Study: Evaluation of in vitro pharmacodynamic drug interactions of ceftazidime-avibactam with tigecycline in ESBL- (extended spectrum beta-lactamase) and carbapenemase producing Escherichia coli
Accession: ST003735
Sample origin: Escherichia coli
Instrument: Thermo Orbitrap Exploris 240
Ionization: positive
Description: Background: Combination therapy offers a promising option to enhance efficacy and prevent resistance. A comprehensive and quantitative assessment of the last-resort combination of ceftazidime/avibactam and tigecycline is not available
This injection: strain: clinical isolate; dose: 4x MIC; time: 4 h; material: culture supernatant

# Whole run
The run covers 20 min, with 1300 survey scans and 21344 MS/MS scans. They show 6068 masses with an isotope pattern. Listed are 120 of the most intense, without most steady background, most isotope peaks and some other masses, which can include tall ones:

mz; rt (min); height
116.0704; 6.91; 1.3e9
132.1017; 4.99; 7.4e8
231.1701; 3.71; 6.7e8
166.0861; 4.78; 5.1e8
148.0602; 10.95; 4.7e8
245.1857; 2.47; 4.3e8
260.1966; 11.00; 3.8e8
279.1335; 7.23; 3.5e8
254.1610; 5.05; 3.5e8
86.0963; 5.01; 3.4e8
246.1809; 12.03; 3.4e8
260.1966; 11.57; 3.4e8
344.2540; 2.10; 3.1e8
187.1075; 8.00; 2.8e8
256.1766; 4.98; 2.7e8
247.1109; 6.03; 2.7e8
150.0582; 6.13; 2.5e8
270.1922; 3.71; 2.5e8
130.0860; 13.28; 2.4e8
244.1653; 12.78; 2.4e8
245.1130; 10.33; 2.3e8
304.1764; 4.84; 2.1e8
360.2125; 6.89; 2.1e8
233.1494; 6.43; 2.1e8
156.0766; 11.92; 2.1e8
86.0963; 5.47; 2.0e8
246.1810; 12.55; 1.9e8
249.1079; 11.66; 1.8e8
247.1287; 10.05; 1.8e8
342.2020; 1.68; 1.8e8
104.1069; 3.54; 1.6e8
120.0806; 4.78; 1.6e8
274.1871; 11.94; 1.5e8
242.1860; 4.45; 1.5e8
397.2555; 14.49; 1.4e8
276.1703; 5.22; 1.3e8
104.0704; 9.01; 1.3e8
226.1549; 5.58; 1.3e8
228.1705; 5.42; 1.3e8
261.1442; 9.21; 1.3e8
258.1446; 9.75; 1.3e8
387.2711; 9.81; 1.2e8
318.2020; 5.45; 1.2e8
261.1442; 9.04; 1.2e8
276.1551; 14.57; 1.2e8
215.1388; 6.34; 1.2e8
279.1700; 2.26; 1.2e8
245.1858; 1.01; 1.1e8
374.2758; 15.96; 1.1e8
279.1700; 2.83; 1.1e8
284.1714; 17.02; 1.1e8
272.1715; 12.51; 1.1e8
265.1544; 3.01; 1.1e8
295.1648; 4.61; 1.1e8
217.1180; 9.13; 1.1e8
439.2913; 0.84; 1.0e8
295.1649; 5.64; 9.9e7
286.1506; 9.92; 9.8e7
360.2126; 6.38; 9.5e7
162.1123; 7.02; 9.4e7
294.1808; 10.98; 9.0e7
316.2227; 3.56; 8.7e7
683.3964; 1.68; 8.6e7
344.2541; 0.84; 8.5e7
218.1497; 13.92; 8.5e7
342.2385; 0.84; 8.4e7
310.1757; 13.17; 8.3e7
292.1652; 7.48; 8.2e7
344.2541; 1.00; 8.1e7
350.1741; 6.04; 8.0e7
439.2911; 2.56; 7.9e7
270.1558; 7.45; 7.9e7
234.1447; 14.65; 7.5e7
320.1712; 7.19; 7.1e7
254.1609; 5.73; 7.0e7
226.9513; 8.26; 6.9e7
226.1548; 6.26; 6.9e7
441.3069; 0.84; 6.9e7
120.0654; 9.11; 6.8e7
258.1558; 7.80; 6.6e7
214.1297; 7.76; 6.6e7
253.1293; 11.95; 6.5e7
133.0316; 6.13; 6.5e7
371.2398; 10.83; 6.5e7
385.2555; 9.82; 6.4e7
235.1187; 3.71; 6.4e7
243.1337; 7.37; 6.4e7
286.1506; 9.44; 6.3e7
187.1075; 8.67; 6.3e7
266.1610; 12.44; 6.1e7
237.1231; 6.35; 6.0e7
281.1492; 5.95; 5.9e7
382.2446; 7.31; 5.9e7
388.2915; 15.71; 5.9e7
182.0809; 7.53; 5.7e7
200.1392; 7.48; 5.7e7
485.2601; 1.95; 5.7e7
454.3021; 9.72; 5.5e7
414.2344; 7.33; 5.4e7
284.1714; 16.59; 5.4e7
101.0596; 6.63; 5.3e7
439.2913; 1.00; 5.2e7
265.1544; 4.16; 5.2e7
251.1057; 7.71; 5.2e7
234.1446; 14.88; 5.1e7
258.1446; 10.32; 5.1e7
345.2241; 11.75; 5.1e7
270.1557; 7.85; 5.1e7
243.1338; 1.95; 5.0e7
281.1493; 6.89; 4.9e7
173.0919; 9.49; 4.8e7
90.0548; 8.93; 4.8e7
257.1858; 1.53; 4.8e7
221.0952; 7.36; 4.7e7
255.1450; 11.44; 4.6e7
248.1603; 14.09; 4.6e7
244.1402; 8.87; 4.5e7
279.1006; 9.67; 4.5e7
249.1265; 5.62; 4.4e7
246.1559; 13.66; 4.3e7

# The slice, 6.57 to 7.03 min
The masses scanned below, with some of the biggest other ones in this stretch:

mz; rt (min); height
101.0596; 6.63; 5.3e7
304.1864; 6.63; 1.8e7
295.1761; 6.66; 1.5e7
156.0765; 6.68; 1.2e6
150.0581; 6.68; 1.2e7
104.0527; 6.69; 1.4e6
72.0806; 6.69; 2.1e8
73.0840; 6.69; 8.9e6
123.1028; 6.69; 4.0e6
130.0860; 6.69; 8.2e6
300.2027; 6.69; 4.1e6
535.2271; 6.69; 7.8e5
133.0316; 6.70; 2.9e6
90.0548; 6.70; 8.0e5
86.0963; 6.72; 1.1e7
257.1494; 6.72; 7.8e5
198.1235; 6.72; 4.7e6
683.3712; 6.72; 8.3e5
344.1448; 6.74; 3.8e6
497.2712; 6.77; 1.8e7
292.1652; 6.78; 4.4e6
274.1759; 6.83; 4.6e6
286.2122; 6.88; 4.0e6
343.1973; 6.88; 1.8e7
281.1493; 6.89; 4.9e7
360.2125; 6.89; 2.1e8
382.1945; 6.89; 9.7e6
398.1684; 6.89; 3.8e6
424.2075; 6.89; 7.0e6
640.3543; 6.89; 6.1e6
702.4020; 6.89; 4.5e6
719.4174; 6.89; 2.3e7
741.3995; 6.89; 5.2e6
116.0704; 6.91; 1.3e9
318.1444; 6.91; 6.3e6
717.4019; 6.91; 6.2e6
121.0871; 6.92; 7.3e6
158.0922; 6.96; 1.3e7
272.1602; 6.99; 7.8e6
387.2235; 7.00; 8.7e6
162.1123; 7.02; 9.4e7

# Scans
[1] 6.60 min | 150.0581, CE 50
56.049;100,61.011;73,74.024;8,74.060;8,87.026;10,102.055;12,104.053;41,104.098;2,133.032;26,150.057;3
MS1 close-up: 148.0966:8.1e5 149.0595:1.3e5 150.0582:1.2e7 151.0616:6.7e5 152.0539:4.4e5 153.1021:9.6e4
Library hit: Methionine; C5H11NO2S; [M+H]+; C(CC(N)C(=O)O)SC. No standard was run, so an isomer is possible. Class: Carboxylic acids and derivatives.
Peak formulas, by exact mass: 150.057 precursor; 133.032 C5H9O2S+ loss of NH3; 104.053 C4H10NS+ loss of CH2O2; 102.055 C4H8NO2+ loss of CH4S; 87.026 C4H7S+ loss of CH5NO2; 74.060 C3H8NO+ loss of C2H4OS; 74.024 C2H4NO2+ loss of C3H8S; 61.011 C2H5S+ loss of C3H7NO2; 56.049 C3H6N+ loss of C2H6O2S

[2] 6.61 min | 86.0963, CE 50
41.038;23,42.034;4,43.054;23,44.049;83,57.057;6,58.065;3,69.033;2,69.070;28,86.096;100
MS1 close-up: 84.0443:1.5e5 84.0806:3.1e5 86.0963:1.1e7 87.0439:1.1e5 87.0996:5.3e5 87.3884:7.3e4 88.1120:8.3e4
The ion is C5H12N+. Possibly formed in the source.
Peak formulas, by exact mass: 86.096 precursor; 69.070 C5H9+ loss of NH3; 44.049 C2H6N+ loss of C3H6; 43.054 C3H7+ loss of C2H5N; 42.034 C2H4N+ loss of C3H8; 41.038 C3H5+ loss of C2H7N

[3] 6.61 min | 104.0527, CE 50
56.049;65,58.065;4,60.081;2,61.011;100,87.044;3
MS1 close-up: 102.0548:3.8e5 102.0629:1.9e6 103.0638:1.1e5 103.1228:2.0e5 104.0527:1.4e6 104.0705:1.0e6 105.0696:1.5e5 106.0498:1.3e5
The ion is C4H10NS+. Possibly formed in the source.
Peak formulas, by exact mass: 61.011 C2H5S+ loss of C2H5N; 58.065 C3H8N+ loss of CH2S; 56.049 C3H6N+ loss of CH4S

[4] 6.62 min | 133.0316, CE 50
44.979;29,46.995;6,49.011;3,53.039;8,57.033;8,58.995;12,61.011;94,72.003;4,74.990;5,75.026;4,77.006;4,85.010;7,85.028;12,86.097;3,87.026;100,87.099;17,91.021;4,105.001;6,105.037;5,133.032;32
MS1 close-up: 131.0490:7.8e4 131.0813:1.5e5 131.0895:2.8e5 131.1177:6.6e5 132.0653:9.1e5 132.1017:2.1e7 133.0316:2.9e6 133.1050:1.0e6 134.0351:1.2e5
C5H9O2S+; most likely C5H8O2S as [M+H]+. No structure assigned.
Peak formulas, by exact mass: 133.032 precursor; 105.037 C4H9OS+ loss of CO; 105.001 C3H5O2S+ loss of C2H4; 87.026 C4H7S+ loss of CH2O2; 85.028 C4H5O2+ loss of CH4S; 85.010 C4H5S+ loss of CH4O2; 74.990 C2H3OS+ loss of C3H6O; 61.011 C2H5S+ loss of C3H4O2; 58.995 C2H3S+ loss of C3H6O2; 57.033 C3H5O+ loss of C2H4OS; 53.039 C4H5+ loss of CH4O2S; 46.995 CH3S+ loss of C4H6O2; 44.979 CHS+ loss of C4H8O2
Ranked candidates for C5H8O2S [M+H]+: 3-methylsulfanyloxolan-2-one, CSC1CCOC1=O 42%; not listed 58%

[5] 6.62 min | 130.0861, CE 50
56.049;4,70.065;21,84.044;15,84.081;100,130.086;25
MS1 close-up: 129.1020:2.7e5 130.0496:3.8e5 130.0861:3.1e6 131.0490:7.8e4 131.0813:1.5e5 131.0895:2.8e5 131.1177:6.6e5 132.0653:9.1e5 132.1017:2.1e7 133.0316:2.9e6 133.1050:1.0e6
The ion is C6H12NO2+. Class: Carboxylic acids and derivatives. Possibly formed in the source.
Peak formulas, by exact mass: 130.086 precursor; 84.081 C5H10N+ loss of CH2O2; 84.044 C4H6NO+ loss of C2H6O; 70.065 C4H8N+ loss of C2H4O2; 56.049 C3H6N+ loss of C3H6O2

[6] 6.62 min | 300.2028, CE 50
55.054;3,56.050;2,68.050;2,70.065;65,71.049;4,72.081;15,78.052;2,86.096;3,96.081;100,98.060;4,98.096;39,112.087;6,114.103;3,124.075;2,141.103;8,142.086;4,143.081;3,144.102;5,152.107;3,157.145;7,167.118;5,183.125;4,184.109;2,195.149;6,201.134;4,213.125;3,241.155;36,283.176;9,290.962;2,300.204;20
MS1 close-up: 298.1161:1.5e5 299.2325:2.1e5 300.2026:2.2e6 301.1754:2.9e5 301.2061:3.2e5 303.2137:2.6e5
C13H26N5O3+; most likely C13H25N5O3 as [M+H]+. No structure assigned. Class: Carboxylic acids and derivatives.
Peak formulas, by exact mass: 300.204 precursor; 283.176 C13H23N4O3+ loss of NH3; 241.155 C12H21N2O3+ loss of CH5N3; 201.134 C8H17N4O2+ loss of C5H9NO; 195.149 C11H19N2O+; 167.118 C9H15N2O+; 157.145 C7H17N4+; 144.102 C7H14NO2+; 142.086 C7H12NO2+; 141.103 C7H13N2O+; 112.087 C5H10N3+; 98.096 C6H12N+; 96.081 C6H10N+; 72.081 C4H10N+; 71.049 C4H7O+; 70.065 C4H8N+

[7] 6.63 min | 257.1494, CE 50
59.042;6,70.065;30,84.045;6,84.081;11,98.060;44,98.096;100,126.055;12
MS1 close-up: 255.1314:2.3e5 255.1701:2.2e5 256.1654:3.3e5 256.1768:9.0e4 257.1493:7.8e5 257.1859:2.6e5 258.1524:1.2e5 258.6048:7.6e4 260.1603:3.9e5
C12H21N2O4+; most likely C12H20N2O4 as [M+H]+. No structure assigned. Class: Carboxylic acids and derivatives.
Peak formulas, by exact mass: 126.055 C6H8NO2+; 98.096 C6H12N+; 98.060 C5H8NO+; 84.081 C5H10N+; 84.045 C4H6NO+; 70.065 C4H8N+
Ranked candidates for C12H20N2O4 [M+H]+: CCC(C)C(NC(=O)CN1CCCC1=O)C(=O)O 10%; CC(C)CC(NC(=O)C1CCCN1C=O)C(=O)O (in silico) 6%; CCC(C)C(NC(=O)C1CCCN1C=O)C(=O)O (in silico) 5%; CC(C)CC(NC(=O)CN1CCCC1=O)C(=O)O 3%; not listed 76%

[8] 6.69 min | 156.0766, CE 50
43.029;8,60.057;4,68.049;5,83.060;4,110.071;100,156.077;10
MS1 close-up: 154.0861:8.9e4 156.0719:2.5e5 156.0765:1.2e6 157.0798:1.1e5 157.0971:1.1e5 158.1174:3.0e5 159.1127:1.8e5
The ion is C6H10N3O2+.
Peak formulas, by exact mass: 156.077 precursor; 110.071 C5H8N3+ loss of CH2O2; 68.049 C4H6N+ loss of C2H4N2O2

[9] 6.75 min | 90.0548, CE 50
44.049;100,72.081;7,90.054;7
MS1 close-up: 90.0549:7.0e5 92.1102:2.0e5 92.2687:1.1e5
Tentatively Alanine, CC(N)C(=O)O (C3H7NO2, [M+H]+).
Peak formulas, by exact mass: 90.054 precursor; 44.049 C2H6N+ loss of CH2O2
Ranked candidates for C3H7NO2 [M+H]+: Alanine, CC(N)C(=O)O 51%; Sarcosine, CNCC(=O)O 13%; not listed 36%

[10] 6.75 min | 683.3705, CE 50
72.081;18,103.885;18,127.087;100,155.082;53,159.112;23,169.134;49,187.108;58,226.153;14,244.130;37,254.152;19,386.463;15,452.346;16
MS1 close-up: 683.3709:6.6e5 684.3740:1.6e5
Tentative composition C28H52N8NaO10+. This ion alone may not settle the call.
Peak formulas, by exact mass: 254.152 C15H21NNaO+; 187.108 C8H15N2O3+; 169.134 C9H17N2O+; 159.112 C7H15N2O2+; 155.082 C7H11N2O2+; 127.087 C6H11N2O+; 72.081 C4H10N+

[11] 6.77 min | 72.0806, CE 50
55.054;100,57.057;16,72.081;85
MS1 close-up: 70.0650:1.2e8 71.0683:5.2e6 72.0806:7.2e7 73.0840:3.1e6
The ion is C4H10N+.
Peak formulas, by exact mass: 72.081 precursor; 55.054 C4H7+ loss of NH3

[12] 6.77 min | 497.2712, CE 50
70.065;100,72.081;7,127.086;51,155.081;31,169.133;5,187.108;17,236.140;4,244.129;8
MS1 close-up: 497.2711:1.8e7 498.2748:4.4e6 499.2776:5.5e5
Tentatively CC(NC(=O)C1CCCN1C(=O)CNC(=O)C(NC(=O)C1CCCN1C(=O)CN)C(C)C)C(=O)O or a related isomer (C22H36N6O7, [M+H]+).
Peak formulas, by exact mass: 244.129 C10H18N3O4+; 236.140 C12H18N3O2+; 187.108 C8H15N2O3+; 169.133 C9H17N2O+; 155.081 C7H11N2O2+; 127.086 C6H11N2O+; 72.081 C4H10N+; 70.065 C4H8N+

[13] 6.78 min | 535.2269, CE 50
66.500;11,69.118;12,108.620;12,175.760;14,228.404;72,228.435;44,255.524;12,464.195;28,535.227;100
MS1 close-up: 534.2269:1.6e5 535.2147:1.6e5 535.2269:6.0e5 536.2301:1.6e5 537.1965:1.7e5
The ion is C22H36KN6O7+. This ion alone may not settle the call. Some main peaks are unassigned, so the spectrum may be mixed.

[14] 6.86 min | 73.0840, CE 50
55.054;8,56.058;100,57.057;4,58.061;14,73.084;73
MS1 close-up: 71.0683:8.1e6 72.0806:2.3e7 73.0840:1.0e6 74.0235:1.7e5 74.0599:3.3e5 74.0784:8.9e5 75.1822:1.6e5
The ion is C4H10N+. What was isolated is the M+1 isotope of that ion.

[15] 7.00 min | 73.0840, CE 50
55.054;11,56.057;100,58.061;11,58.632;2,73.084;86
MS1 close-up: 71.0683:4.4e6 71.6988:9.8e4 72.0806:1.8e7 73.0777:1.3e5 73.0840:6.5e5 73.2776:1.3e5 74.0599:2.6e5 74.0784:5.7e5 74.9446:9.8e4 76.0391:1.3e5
The ion is C4H10N+. What was isolated is the M+1 isotope of that ion.

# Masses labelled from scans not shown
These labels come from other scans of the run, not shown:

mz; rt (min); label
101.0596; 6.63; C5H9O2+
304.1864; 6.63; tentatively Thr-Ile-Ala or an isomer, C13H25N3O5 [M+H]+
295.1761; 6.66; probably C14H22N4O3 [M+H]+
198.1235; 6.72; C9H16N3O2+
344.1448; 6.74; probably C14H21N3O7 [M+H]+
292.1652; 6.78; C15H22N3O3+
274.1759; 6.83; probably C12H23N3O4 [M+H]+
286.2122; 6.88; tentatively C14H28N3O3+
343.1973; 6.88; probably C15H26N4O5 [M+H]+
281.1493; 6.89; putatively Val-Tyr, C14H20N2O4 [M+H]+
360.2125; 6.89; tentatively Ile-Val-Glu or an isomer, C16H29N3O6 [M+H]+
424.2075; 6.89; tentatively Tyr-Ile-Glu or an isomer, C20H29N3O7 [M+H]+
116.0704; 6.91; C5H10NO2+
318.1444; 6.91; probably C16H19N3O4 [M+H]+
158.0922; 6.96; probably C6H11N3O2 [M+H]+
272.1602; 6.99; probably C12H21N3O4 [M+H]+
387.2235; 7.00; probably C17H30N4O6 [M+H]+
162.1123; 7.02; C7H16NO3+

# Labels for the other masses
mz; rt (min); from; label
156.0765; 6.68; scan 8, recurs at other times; C6H10N3O2+ (perhaps background, or a peak's tail)
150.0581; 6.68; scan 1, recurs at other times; putatively Methionine, C5H11NO2S [M+H]+ (perhaps background, or a peak's tail)
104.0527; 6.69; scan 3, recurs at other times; C4H10NS+ (perhaps background, or a peak's tail)
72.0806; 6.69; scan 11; C4H10N+
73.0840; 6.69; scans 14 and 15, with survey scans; probably an isotope peak of 72.0806
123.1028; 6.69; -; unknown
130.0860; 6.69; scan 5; C6H12NO2+
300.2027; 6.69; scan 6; probably C13H25N5O3 [M+H]+
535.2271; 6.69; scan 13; probably C22H36KN6O7+ (the spectrum may be mixed)
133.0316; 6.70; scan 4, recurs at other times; probably C5H8O2S [M+H]+ (perhaps background, or a peak's tail)
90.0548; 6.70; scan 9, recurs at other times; tentatively Alanine, C3H7NO2 [M+H]+ (perhaps background, or a peak's tail)
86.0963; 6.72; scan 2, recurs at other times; C5H12N+ (perhaps background, or a peak's tail)
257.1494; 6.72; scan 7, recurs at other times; probably C12H20N2O4 [M+H]+ (perhaps background, or a peak's tail)
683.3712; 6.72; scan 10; tentatively C28H52N8NaO10+
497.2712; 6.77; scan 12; tentatively CC(NC(=O)C1CCCN1C(=O)CNC(=O)C(NC(=O)C1CCCN1C(=O)CN)C(C)C)C(=O)O or an isomer, C22H36N6O7 [M+H]+
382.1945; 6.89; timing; probably [M+Na]+ of the molecule that gives 360.2125 (tentatively Ile-Val-Glu or an isomer)
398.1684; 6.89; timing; probably [M+K]+ of the molecule that gives 360.2125 (tentatively Ile-Val-Glu or an isomer)
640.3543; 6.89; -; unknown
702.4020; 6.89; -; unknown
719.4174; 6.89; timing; probably [2M+H]+ of the molecule that gives 360.2125 (tentatively Ile-Val-Glu or an isomer)
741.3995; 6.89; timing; probably [2M+Na]+ of the molecule that gives 360.2125 (tentatively Ile-Val-Glu or an isomer)
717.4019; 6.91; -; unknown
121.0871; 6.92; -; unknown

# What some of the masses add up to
- At 6.89 min, 5 masses probably come from one molecule, tentatively Ile-Val-Glu or an isomer (C16H29N3O6): 360.2125 [M+H]+, 382.1945 [M+Na]+, 398.1684 [M+K]+, 719.4174 [2M+H]+ and 741.3995 [2M+Na]+.